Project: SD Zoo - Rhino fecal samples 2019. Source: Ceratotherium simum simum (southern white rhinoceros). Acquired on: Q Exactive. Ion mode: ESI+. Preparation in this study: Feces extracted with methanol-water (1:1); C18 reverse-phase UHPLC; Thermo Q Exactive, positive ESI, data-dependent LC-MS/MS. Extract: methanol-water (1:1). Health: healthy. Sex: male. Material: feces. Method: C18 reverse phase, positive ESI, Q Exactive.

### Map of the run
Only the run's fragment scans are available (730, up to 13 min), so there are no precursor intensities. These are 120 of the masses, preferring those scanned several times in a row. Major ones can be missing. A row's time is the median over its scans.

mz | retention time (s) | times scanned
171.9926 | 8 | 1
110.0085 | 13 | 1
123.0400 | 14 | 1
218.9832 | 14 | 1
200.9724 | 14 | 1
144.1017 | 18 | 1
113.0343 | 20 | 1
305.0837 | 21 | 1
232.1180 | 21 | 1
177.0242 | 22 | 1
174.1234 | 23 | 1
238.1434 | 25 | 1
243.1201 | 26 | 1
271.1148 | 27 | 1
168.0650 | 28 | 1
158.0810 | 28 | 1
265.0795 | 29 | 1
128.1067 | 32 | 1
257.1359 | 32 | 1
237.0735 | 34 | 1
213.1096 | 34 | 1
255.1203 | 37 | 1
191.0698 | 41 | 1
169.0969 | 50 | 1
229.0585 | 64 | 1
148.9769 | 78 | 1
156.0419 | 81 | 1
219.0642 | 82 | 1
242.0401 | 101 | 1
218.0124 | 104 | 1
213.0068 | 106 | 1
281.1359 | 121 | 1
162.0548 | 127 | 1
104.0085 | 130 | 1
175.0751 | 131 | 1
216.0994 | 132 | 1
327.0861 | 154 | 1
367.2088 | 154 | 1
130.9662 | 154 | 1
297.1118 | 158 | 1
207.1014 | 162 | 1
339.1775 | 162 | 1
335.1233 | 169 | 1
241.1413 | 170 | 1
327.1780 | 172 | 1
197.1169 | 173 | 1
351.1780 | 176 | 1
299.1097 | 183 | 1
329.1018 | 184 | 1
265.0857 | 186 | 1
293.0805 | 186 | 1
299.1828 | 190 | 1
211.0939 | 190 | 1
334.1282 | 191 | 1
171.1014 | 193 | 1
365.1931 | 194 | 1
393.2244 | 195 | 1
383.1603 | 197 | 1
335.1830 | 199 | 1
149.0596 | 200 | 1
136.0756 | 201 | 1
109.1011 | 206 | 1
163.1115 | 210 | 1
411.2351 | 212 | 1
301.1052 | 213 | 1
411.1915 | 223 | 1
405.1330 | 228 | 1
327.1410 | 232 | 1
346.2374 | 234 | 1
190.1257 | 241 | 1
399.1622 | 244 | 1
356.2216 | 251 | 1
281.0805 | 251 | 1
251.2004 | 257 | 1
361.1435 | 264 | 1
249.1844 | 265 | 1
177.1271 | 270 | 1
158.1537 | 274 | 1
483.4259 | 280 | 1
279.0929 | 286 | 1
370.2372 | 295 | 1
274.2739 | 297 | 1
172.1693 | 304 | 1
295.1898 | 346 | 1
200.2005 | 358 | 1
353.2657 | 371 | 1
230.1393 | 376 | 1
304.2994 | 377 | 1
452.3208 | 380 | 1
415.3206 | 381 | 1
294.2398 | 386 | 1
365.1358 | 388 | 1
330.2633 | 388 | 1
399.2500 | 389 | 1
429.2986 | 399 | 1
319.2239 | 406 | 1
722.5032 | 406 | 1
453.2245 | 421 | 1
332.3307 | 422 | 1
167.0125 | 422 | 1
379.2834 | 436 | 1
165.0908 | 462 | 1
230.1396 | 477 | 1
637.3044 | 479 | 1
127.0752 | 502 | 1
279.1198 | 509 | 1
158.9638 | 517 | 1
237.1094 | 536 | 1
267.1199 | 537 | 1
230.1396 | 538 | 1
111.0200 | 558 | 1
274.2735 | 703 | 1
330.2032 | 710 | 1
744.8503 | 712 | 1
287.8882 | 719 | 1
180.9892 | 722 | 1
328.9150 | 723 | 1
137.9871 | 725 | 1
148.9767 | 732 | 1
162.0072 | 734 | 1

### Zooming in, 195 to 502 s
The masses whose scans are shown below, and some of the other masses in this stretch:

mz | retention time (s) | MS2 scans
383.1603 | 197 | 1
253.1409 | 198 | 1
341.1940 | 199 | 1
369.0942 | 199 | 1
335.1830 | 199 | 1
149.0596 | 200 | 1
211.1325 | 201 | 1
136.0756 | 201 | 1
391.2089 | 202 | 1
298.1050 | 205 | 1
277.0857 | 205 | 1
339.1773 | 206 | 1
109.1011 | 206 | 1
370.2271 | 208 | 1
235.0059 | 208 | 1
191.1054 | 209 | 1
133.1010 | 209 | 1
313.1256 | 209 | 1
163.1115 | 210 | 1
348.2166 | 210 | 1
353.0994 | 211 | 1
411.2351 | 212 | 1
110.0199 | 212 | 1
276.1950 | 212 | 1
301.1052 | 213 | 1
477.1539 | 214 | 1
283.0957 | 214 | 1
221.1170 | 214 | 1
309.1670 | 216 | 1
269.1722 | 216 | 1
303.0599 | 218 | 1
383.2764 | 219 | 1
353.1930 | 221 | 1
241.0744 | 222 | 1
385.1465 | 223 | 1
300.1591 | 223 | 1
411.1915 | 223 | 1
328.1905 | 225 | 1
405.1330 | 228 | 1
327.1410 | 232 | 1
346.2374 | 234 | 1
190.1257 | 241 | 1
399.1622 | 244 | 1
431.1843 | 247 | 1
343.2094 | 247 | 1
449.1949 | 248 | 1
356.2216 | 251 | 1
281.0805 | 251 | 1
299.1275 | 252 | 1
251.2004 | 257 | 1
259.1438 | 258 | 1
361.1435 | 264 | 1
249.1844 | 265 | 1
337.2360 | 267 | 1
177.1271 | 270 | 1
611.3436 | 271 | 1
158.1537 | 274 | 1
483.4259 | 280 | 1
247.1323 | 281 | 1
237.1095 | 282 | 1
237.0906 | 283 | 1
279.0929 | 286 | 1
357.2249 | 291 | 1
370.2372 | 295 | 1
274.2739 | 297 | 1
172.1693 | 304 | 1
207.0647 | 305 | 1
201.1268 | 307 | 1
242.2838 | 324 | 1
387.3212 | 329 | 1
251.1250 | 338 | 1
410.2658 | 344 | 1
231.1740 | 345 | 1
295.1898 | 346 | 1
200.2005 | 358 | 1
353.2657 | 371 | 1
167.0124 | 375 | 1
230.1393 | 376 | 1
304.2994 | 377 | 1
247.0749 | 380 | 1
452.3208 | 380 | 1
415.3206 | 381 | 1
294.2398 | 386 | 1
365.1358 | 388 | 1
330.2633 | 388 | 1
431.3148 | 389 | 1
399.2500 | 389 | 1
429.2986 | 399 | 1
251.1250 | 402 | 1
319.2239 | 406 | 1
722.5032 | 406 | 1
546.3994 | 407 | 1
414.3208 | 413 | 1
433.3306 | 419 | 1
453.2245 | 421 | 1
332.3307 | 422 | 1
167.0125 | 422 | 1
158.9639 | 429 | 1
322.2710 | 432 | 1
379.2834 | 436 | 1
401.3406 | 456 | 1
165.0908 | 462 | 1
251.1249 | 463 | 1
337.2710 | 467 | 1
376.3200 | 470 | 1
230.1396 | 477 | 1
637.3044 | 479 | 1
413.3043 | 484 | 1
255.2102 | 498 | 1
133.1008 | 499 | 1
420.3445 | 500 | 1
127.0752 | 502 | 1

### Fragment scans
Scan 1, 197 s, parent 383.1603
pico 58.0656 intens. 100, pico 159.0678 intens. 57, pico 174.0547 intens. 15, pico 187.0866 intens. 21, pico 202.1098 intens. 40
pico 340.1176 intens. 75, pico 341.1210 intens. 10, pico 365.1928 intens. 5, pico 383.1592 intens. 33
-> Fragments with one fitting formula: 58.0656 C3H8N+. Formula candidates: C21H23N2O5+ 0.27. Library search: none.

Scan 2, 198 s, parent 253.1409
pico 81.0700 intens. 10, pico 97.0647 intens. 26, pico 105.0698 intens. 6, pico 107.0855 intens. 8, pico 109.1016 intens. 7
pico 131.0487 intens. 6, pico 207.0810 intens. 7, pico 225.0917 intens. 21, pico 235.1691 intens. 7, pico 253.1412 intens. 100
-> Fragments with one fitting formula: 109.1016 C8H13+, 97.0647 C6H9O+, 81.0700 C6H9+. No formula scored well. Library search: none.

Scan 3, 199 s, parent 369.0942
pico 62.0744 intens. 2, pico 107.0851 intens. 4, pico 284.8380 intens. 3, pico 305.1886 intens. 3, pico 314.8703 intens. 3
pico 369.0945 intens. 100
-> Tentative composition C18H18NaO7+. This scan alone may not settle the call.

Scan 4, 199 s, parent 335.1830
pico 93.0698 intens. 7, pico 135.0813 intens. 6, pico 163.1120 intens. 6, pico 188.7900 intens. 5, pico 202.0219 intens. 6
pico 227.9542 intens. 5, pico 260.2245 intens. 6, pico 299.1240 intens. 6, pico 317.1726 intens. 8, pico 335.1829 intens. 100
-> Tentative composition C17H28NaO5+. This scan alone may not settle the call.

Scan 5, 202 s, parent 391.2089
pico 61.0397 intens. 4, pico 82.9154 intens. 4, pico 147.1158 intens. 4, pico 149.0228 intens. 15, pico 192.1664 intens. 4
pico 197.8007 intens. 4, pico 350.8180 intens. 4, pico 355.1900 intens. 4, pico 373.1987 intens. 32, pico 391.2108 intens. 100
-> Ion C20H32NaO6+, likely [M+Na]+ of C20H32O6; structure open. This scan alone may not settle the call. Confidence 0.82.
Peak assignments:
- m/z 147.1158 C11H15+
- m/z 149.0228 C8H5O3+
- m/z 373.1987 C20H30NaO5+
- m/z 391.2108 C20H32NaO6+ (precursor)

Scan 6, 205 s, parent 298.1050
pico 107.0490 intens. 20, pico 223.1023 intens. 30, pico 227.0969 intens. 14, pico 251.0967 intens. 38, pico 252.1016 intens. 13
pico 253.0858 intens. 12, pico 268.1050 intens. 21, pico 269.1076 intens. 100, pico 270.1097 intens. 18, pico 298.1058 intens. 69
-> Fragments with one fitting formula: 107.0490 C7H7O+. No formula scored well. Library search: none.

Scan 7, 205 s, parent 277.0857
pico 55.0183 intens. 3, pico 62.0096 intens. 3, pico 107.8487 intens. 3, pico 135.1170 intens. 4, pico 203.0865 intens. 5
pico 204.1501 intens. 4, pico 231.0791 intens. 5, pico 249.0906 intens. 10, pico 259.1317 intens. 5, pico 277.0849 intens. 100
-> The ion is C18H13O3+. This scan alone may not settle the call.

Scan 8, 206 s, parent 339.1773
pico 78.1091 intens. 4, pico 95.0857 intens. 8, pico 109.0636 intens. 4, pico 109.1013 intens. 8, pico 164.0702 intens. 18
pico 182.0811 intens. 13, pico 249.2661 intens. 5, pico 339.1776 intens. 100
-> Tentative composition C16H28NaO6+. This scan alone may not settle the call.

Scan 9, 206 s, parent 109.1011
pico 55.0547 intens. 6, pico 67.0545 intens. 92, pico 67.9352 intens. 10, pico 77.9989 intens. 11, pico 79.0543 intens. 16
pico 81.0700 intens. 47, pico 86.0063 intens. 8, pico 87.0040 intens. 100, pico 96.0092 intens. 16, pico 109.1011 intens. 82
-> The ion is C8H13+. Confidence 1.00.
Peak assignments:
- m/z 55.0547 C4H7+
- m/z 67.0545 C5H7+
- m/z 79.0543 C6H7+
- m/z 81.0700 C6H9+
- m/z 109.1011 C8H13+ (precursor)

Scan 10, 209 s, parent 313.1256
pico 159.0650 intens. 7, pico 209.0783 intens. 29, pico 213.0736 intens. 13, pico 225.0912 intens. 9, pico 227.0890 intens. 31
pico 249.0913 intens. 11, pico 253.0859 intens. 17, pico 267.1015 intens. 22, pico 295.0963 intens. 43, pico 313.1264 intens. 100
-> Fragments with one fitting formula: 159.0650 C7H11O4+. No formula scored well. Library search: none.

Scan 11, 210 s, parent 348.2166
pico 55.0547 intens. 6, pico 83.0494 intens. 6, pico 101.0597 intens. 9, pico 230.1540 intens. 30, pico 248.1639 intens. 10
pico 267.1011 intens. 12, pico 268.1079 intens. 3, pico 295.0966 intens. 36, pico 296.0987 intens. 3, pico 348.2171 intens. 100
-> Tentative composition C20H30NO4+. This scan alone may not settle the call. Confidence 0.87.
Possible structures for C20H30NO4 [M]+ (probability):
- O=C(O)CCCCCCCC=Cc1cccc[n+]1CCCCC(=O)O (in silico): 0.11
- O=C(O)CCCCCCCC=Cc1ccc[n+](CCCCC(=O)O)c1 (in silico): 0.03
- other: 0.86
Peak assignments:
- m/z 55.0547 C4H7+
- m/z 83.0494 C5H7O+
- m/z 101.0597 C5H9O2+
- m/z 230.1540 C15H20NO+
- m/z 248.1639 C15H22NO2+
- m/z 348.2171 C20H30NO4+ (precursor)

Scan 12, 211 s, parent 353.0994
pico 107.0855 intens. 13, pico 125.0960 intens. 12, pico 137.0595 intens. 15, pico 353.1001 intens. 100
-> The ion is C18H18NaO6+. This scan alone may not settle the call. Confidence 0.93.
Peak assignments:
- m/z 107.0855 C8H11+
- m/z 125.0960 C8H13O+
- m/z 137.0595 C8H9O2+
- m/z 353.1001 C18H18NaO6+ (precursor)

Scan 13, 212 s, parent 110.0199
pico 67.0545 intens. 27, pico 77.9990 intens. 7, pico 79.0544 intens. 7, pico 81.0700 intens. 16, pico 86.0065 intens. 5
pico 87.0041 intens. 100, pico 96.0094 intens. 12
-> Reads as inorganic or metal-containing ion. This scan alone may not settle the call. Confidence 0.90.

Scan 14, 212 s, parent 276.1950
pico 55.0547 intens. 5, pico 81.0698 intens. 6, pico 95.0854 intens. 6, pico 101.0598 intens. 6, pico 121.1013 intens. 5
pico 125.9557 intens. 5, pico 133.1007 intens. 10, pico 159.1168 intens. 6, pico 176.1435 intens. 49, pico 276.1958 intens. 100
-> Tentative composition C17H26NO2+. Confidence 0.79.
Peak assignments:
- m/z 55.0547 C4H7+
- m/z 81.0698 C6H9+
- m/z 95.0854 C7H11+
- m/z 101.0598 C5H9O2+
- m/z 121.1013 C9H13+
- m/z 133.1007 C10H13+
- m/z 159.1168 C12H15+
- m/z 176.1435 C12H18N+
- m/z 276.1958 C17H26NO2+ (precursor)

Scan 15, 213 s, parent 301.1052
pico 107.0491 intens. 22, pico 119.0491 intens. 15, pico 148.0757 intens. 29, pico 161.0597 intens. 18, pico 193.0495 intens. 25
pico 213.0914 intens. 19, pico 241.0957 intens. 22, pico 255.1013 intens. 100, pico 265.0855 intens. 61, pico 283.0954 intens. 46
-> Tentative composition C17H17O5+. Another ion of the same compound would help confirm this. Confidence 0.69.
Peak assignments:
- m/z 107.0491 C7H7O+
- m/z 119.0491 C8H7O+
- m/z 161.0597 C10H9O2+
- m/z 193.0495 C10H9O4+
- m/z 213.0914 C14H13O2+
- m/z 255.1013 C16H15O3+
- m/z 265.0855 C17H13O3+
- m/z 283.0954 C17H15O4+

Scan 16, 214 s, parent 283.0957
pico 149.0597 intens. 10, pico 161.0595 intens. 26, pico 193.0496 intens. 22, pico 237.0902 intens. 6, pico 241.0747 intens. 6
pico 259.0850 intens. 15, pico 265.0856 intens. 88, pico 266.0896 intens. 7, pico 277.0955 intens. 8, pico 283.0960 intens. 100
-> The ion is C17H15O4+. Confidence 1.00.
Peak assignments:
- m/z 149.0597 C9H9O2+
- m/z 161.0595 C10H9O2+
- m/z 193.0496 C10H9O4+
- m/z 237.0902 C16H13O2+
- m/z 265.0856 C17H13O3+
- m/z 283.0960 C17H15O4+ (precursor)

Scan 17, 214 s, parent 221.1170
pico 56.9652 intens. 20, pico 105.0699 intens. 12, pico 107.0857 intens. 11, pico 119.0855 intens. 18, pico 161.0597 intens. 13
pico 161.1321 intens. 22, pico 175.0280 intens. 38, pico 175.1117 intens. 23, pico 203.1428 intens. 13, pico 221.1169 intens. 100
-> The ion is C13H17O3+. Confidence 0.95.
Peak assignments:
- m/z 105.0699 C8H9+
- m/z 107.0857 C8H11+
- m/z 119.0855 C9H11+
- m/z 161.0597 C10H9O2+
- m/z 175.1117 C12H15O+
- m/z 221.1169 C13H17O3+ (precursor)

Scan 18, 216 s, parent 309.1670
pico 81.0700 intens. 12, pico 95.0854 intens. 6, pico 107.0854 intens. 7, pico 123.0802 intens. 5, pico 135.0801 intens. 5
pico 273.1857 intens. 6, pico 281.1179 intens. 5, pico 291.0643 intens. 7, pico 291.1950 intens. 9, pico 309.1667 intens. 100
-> Fragments with one fitting formula: 123.0802 C8H11O+, 107.0854 C8H11+, 95.0854 C7H11+, 81.0700 C6H9+. No formula scored well. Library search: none.

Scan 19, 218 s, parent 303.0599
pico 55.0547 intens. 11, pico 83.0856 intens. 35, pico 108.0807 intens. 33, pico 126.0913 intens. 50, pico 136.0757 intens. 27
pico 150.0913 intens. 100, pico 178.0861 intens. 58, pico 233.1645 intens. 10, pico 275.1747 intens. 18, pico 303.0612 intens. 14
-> Fragments with one fitting formula: 136.0757 C8H10NO+, 108.0807 C7H10N+, 83.0856 C6H11+, 55.0547 C4H7+. Possible markers: 136.0757 (tyrosine immonium). No formula scored well. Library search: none.

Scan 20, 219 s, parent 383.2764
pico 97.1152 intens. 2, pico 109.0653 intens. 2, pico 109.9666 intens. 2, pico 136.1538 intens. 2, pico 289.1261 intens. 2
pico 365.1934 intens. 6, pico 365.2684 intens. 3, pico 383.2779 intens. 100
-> Tentative composition C20H40NaO5+. This scan alone may not settle the call.

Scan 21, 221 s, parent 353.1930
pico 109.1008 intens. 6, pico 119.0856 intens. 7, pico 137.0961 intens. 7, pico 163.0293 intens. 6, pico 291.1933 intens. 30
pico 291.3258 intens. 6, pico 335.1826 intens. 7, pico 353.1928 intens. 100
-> Tentative composition C17H30NaO6+. Confidence 0.86.
Peak assignments:
- m/z 109.1008 C8H13+
- m/z 119.0856 C9H11+
- m/z 137.0961 C9H13O+
- m/z 291.1933 C16H28NaO3+
- m/z 335.1826 C17H28NaO5+
- m/z 353.1928 C17H30NaO6+ (precursor)

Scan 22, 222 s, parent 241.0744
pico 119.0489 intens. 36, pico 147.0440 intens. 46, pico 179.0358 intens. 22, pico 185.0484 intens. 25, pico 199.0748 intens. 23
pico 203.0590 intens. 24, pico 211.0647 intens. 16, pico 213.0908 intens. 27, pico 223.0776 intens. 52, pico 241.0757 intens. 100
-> Reads as calcium adduct ion (CaC7H20NO3Cl+). Confidence 0.51.

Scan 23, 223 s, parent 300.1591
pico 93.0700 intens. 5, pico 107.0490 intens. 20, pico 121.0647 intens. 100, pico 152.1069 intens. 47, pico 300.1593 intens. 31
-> Ion C18H22NO3+, likely [M+H]+ of C18H21NO3; structure open. Confidence 0.87.
Peak assignments:
- m/z 93.0700 C7H9+
- m/z 107.0490 C7H7O+
- m/z 121.0647 C8H9O+
- m/z 152.1069 C9H14NO+
- m/z 300.1593 C18H22NO3+ (precursor)

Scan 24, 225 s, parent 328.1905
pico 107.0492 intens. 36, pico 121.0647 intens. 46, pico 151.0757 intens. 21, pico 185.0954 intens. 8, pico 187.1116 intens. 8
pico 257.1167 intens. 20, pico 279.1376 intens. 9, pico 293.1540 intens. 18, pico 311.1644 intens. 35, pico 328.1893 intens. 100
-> The ion is C20H26NO3+. Confidence 0.94.
Peak assignments:
- m/z 107.0492 C7H7O+
- m/z 121.0647 C8H9O+
- m/z 151.0757 C9H11O2+
- m/z 185.0954 C13H13O+
- m/z 187.1116 C13H15O+
- m/z 257.1167 C16H17O3+
- m/z 279.1376 C19H19O2+
- m/z 293.1540 C20H21O2+
- m/z 311.1644 C20H23O3+
- m/z 328.1893 C20H26NO3+ (precursor)

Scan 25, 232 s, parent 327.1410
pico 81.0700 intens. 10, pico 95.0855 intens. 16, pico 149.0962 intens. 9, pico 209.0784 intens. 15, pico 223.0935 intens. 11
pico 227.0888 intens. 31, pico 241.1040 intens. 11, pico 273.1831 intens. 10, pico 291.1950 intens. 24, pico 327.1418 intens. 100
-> Fragments with one fitting formula: 149.0962 C10H13O+, 95.0855 C7H11+, 81.0700 C6H9+. No formula scored well. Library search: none.

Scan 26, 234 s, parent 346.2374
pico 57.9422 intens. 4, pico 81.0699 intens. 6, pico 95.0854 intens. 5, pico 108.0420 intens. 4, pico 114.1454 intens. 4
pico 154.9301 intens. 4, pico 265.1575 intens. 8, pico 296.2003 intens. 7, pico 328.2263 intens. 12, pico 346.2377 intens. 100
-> The ion is C21H32NO3+. Confidence 0.98.
Possible structures for C21H31NO3 [M+H]+ (probability):
- CC12CCC3C(CC4(O)C5CCN4CCC35C)C1CC1OC(=O)CC12: 0.18
- CC(=O)C1CCC2C3CCC4CC(=O)CCC4(C)C3C(=NO)CC12C: 0.07
- CN1C(=O)C=CC2(C)C3CCC4(C)C(CC(=O)O)CCC4C3CCC12: 0.04
- other: 0.71
Peak assignments:
- m/z 81.0699 C6H9+
- m/z 95.0854 C7H11+
- m/z 265.1575 C19H21O+
- m/z 296.2003 C20H26NO+
- m/z 328.2263 C21H30NO2+
- m/z 346.2377 C21H32NO3+ (precursor)

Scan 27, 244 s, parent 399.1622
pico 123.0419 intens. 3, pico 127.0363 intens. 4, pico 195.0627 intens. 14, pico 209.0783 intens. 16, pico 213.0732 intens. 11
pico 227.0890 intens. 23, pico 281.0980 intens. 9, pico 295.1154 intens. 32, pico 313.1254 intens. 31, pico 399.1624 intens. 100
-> Ion C17H28NaO9+, likely [M+Na]+ of C17H28O9; structure open. Confidence 0.98.
Possible structures for C17H28O9 [M+Na]+ (probability):
- COC(=O)CC(C)OC(=O)CC(C)OC(=O)CC(C)OC(=O)CC(C)O (in silico): 0.20
- other: 0.80
Peak assignments:
- m/z 123.0419 C5H8NaO2+
- m/z 127.0363 C4H8NaO3+
- m/z 195.0627 C8H12NaO4+
- m/z 209.0783 C9H14NaO4+
- m/z 213.0732 C8H14NaO5+
- m/z 227.0890 C9H16NaO5+
- m/z 295.1154 C13H20NaO6+
- m/z 313.1254 C13H22NaO7+
- m/z 399.1624 C17H28NaO9+ (precursor)

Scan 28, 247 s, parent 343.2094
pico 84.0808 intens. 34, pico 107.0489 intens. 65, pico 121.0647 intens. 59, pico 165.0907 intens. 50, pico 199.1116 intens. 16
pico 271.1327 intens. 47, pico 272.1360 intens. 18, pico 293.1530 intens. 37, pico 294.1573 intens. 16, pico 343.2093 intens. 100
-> Tentative composition C21H28NO3+. The selected precursor is its M+1 isotope peak. Confidence 0.56.

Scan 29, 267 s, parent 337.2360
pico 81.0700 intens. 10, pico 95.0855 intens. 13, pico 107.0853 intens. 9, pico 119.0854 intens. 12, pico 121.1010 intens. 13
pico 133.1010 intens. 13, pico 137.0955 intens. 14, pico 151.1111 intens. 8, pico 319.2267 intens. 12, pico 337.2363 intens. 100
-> The ion is C20H33O4+. Confidence 1.00.
Peak assignments:
- m/z 81.0700 C6H9+
- m/z 95.0855 C7H11+
- m/z 107.0853 C8H11+
- m/z 119.0854 C9H11+
- m/z 121.1010 C9H13+
- m/z 133.1010 C10H13+
- m/z 137.0955 C9H13O+
- m/z 151.1111 C10H15O+
- m/z 319.2267 C20H31O3+
- m/z 337.2363 C20H33O4+ (precursor)

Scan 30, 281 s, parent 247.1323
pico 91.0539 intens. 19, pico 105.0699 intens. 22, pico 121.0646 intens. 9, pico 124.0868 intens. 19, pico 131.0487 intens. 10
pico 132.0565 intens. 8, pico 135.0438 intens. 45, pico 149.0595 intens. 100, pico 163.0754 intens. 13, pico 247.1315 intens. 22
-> The ion is C15H19O3+. Confidence 1.00.
Peak assignments:
- m/z 91.0539 C7H7+
- m/z 105.0699 C8H9+
- m/z 121.0646 C8H9O+
- m/z 131.0487 C9H7O+
- m/z 135.0438 C8H7O2+
- m/z 149.0595 C9H9O2+
- m/z 163.0754 C10H11O2+
- m/z 247.1315 C15H19O3+ (precursor)

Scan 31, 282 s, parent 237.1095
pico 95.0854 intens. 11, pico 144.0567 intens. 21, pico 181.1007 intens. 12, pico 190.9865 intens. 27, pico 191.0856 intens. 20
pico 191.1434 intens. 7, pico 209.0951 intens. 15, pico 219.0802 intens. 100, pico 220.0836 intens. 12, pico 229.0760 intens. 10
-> Tentative composition C11H18NaO4+. May be an in-source fragment. Much of the strong signal is not assigned to this ion.

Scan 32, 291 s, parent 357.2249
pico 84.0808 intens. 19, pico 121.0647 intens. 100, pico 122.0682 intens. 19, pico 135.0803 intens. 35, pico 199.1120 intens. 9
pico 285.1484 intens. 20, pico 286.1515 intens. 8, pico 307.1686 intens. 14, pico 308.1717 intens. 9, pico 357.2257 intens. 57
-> Tentative composition C22H30NO3+. The selected precursor is its M+1 isotope peak. Confidence 0.88.

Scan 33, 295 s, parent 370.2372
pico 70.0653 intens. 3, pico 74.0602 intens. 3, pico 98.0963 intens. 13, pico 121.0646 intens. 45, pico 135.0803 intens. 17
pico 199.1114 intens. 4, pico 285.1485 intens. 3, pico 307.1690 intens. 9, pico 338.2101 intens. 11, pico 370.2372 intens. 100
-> Ion C23H32NO3+, likely [M+H]+ of C23H31NO3; structure open. Confidence 0.89.
Peak assignments:
- m/z 70.0653 C4H8N+
- m/z 74.0602 C3H8NO+
- m/z 98.0963 C6H12N+
- m/z 121.0646 C8H9O+
- m/z 135.0803 C9H11O+
- m/z 199.1114 C14H15O+
- m/z 285.1485 C18H21O3+
- m/z 307.1690 C21H23O2+
- m/z 338.2101 C22H28NO2+
- m/z 370.2372 C23H32NO3+ (precursor)

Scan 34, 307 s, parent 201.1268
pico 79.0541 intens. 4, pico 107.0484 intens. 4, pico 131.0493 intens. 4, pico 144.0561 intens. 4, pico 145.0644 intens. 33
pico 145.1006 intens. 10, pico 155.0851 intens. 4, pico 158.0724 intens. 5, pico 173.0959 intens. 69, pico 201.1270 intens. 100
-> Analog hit: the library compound | Cc1ccc2c(c1)C1(C(C)C)CCC2(C)OO1 | [M+H-H2O]+ | delta -14.0157 | -CH2. 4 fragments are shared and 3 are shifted. That gives C14H17O+. Treat the relationship as a lead only.
Peak assignments:
- m/z 79.0541 C6H7+
- m/z 107.0484 C7H7O+
- m/z 131.0493 C9H7O+
- m/z 145.0644 C10H9O+
- m/z 145.1006 C11H13+
- m/z 155.0851 C12H11+
- m/z 173.0959 C12H13O+
- m/z 201.1270 C14H17O+ (precursor)

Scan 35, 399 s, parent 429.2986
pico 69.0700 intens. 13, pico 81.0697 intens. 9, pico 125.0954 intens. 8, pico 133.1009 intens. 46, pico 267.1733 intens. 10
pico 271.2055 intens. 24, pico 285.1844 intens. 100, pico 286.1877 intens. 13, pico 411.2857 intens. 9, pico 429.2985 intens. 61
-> The ion is C27H41O4+. Confidence 0.96.
Peak assignments:
- m/z 69.0700 C5H9+
- m/z 81.0697 C6H9+
- m/z 125.0954 C8H13O+
- m/z 133.1009 C10H13+
- m/z 267.1733 C19H23O+
- m/z 271.2055 C19H27O+
- m/z 285.1844 C19H25O2+
- m/z 429.2985 C27H41O4+ (precursor)

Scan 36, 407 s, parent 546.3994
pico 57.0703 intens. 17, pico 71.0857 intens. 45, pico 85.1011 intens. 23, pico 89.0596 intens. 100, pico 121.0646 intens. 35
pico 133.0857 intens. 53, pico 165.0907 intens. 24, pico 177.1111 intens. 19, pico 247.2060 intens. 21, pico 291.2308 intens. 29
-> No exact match. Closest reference: Nonoxynol-9, CCCCCCCCCc1ccc(OCCOCCOCCOCCOCCOCCOCCOCCOCCO)cc1 ([M+NH4]+ 634.4525), shifted by -88.0524 (-C4H8O2). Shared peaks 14, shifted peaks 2. Formula C29H52O8, [M+NH4]+. The formula is firmer than the structure.
Peak assignments:
- m/z 57.0703 C4H9+
- m/z 71.0857 C5H11+
- m/z 85.1011 C6H13+
- m/z 121.0646 C8H9O+
- m/z 165.0907 C10H13O2+
- m/z 247.2060 C17H27O+
- m/z 291.2308 C19H31O2+

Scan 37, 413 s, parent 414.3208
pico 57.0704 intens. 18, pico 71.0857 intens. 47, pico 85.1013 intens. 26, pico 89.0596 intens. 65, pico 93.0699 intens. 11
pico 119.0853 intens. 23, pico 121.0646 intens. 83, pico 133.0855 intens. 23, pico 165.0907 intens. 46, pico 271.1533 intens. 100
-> The ion is C23H44NO5+. Confidence 1.00.
Peak assignments:
- m/z 57.0704 C4H9+
- m/z 71.0857 C5H11+
- m/z 85.1013 C6H13+
- m/z 93.0699 C7H9+
- m/z 119.0853 C9H11+
- m/z 121.0646 C8H9O+
- m/z 165.0907 C10H13O2+
- m/z 271.1533 C14H23O5+

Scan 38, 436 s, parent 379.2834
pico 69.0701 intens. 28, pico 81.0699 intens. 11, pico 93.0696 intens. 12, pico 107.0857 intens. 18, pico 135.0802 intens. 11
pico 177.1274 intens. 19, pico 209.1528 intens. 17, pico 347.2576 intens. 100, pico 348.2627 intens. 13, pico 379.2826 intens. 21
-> The ion is C23H39O4+. Confidence 0.99.
Peak assignments:
- m/z 69.0701 C5H9+
- m/z 81.0699 C6H9+
- m/z 93.0696 C7H9+
- m/z 107.0857 C8H11+
- m/z 135.0802 C9H11O+
- m/z 177.1274 C12H17O+
- m/z 209.1528 C13H21O2+
- m/z 347.2576 C22H35O3+
- m/z 379.2826 C23H39O4+ (precursor)

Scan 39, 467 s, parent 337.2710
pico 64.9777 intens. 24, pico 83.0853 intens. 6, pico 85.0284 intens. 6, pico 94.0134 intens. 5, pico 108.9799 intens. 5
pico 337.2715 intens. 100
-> Fragments with one fitting formula: 85.0284 C4H5O2+, 83.0853 C6H11+. No formula scored well. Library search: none.

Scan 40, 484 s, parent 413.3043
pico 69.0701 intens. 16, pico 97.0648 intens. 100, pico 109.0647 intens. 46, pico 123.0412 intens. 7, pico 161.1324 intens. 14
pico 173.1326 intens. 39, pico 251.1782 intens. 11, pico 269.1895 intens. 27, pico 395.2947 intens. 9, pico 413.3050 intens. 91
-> Ion C27H41O3+, likely [M+H]+ of C27H40O3; structure open. Confidence 0.91. Class: Steroids and steroid derivatives. This scan alone may not settle the call.
Peak assignments:
- m/z 69.0701 C5H9+
- m/z 97.0648 C6H9O+
- m/z 109.0647 C7H9O+
- m/z 161.1324 C12H17+
- m/z 173.1326 C13H17+
- m/z 269.1895 C19H25O+
- m/z 395.2947 C27H39O2+
- m/z 413.3050 C27H41O3+ (precursor)

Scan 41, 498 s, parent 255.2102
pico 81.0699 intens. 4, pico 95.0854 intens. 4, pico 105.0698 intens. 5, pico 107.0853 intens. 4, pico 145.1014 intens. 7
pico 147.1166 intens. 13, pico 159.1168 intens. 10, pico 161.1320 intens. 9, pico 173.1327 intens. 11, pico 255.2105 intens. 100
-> The ion is C19H27+. Confidence 1.00. Class: Steroids and steroid derivatives.
Peak assignments:
- m/z 81.0699 C6H9+
- m/z 95.0854 C7H11+
- m/z 105.0698 C8H9+
- m/z 107.0853 C8H11+
- m/z 145.1014 C11H13+
- m/z 147.1166 C11H15+
- m/z 159.1168 C12H15+
- m/z 161.1320 C12H17+
- m/z 173.1327 C13H17+
- m/z 255.2105 C19H27+ (precursor)

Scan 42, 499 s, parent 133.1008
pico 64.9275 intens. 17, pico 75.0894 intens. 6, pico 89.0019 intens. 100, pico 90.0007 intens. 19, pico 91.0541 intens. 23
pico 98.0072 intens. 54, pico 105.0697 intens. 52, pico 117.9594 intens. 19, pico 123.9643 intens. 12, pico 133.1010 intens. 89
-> The ion is C10H13+. Much of the strong signal is not assigned to this ion.

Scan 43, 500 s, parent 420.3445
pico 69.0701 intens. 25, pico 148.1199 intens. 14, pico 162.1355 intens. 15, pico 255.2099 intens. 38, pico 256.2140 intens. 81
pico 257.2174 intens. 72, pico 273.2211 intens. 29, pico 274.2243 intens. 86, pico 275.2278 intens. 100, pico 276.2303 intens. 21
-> Fragments with one fitting formula: 69.0701 C5H9+. No formula scored well. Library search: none.

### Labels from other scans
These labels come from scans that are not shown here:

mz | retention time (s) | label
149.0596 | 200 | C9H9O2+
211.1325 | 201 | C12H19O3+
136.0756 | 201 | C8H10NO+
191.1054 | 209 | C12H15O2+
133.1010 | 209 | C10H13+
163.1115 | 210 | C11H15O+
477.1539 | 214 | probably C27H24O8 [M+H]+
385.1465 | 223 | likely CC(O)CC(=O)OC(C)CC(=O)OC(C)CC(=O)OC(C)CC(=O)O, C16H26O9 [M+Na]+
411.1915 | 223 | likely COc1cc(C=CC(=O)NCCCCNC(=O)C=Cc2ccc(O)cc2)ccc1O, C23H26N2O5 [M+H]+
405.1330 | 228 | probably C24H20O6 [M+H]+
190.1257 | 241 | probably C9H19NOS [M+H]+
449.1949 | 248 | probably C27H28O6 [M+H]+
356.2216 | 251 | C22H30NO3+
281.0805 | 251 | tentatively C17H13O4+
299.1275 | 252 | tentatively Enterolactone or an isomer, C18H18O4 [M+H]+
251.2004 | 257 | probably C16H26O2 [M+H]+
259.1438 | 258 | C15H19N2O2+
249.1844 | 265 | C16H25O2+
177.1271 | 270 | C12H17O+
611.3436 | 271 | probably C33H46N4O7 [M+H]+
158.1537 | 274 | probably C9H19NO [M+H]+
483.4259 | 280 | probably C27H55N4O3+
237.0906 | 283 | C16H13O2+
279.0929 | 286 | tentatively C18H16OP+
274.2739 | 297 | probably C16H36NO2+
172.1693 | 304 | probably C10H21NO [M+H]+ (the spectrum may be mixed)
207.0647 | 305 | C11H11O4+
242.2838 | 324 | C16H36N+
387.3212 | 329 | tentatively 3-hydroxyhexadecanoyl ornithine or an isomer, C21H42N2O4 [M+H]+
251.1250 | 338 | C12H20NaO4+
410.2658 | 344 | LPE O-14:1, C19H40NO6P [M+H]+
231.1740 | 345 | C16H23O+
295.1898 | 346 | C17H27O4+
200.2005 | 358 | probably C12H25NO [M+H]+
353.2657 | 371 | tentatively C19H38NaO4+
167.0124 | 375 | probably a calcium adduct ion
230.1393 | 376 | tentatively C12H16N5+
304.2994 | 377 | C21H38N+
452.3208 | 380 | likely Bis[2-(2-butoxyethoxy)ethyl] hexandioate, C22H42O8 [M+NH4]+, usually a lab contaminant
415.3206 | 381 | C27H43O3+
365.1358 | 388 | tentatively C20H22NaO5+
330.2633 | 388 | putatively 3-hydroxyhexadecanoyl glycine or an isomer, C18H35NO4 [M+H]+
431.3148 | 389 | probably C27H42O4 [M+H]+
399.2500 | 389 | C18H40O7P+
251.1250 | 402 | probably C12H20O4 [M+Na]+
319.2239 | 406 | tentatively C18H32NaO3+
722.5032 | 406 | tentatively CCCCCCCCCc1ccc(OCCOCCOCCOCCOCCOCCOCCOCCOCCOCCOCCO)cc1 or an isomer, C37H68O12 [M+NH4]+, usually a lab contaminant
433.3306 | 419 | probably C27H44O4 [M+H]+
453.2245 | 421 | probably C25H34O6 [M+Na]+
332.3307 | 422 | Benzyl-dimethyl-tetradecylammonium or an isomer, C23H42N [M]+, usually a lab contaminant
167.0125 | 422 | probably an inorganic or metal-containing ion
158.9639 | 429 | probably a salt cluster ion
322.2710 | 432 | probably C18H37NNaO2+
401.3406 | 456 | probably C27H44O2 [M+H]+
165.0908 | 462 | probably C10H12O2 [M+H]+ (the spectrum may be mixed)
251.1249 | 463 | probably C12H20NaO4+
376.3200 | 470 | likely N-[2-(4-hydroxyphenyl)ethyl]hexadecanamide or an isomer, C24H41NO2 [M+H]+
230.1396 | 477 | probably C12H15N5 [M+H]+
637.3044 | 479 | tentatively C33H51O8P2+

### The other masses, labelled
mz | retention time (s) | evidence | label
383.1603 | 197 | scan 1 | unknown
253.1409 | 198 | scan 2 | unknown
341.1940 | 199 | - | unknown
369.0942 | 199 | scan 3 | tentatively C18H18NaO7+
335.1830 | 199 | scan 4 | tentatively C17H28NaO5+
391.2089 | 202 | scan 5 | probably C20H32O6 [M+Na]+
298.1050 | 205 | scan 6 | unknown
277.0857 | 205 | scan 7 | probably C18H13O3+
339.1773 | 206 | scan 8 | tentatively C16H28NaO6+
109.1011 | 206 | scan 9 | C8H13+
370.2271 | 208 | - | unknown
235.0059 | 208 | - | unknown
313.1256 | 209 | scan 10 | unknown
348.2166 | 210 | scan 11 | tentatively C20H30NO4+
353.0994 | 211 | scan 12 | probably C18H18NaO6+
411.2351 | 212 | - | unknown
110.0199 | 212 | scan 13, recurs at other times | probably an inorganic or metal-containing ion (perhaps background, or a peak's tail)
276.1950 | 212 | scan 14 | tentatively C17H26NO2+
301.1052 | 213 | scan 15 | tentatively C17H17O5+
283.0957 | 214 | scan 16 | C17H15O4+
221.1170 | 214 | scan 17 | C13H17O3+
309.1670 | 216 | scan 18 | unknown
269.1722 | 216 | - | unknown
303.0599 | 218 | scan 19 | unknown
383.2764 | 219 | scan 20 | tentatively C20H40NaO5+
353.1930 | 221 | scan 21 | tentatively C17H30NaO6+
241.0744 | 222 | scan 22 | probably a calcium adduct ion
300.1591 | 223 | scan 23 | probably C18H21NO3 [M+H]+
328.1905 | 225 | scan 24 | C20H26NO3+
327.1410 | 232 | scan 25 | unknown
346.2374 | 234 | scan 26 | C21H32NO3+
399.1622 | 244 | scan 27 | probably C17H28O9 [M+Na]+
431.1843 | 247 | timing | probably [M+H-H2O]+ of the molecule that gives 449.1949 (C27H28O6)
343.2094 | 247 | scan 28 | perhaps an isotope peak of C21H28NO3+
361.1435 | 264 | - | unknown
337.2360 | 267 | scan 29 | C20H33O4+
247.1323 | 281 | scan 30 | C15H19O3+
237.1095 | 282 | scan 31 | tentatively C11H18NaO4+ (the spectrum may be mixed)
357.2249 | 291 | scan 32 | perhaps an isotope peak of C22H30NO3+
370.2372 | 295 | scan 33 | probably C23H31NO3 [M+H]+
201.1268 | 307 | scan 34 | C14H17O+
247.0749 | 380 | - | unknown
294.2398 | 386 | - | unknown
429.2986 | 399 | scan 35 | C27H41O4+
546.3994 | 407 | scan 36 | probably C29H52O8 [M+NH4]+, in a PEG-type series, so probably a contaminant
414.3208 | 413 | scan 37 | C23H44NO5+, in a PEG-type series, so probably a contaminant
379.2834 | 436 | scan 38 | C23H39O4+
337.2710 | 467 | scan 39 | unknown
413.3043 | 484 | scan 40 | probably C27H40O3 [M+H]+
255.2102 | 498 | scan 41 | C19H27+
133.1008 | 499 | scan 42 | probably C10H13+ (the spectrum may be mixed)
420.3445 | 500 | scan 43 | unknown
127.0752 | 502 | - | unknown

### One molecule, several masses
- At 248 s, 2 masses probably come from one molecule, C27H28O6: 449.1949 [M+H]+ and 431.1843 [M+H-H2O]+.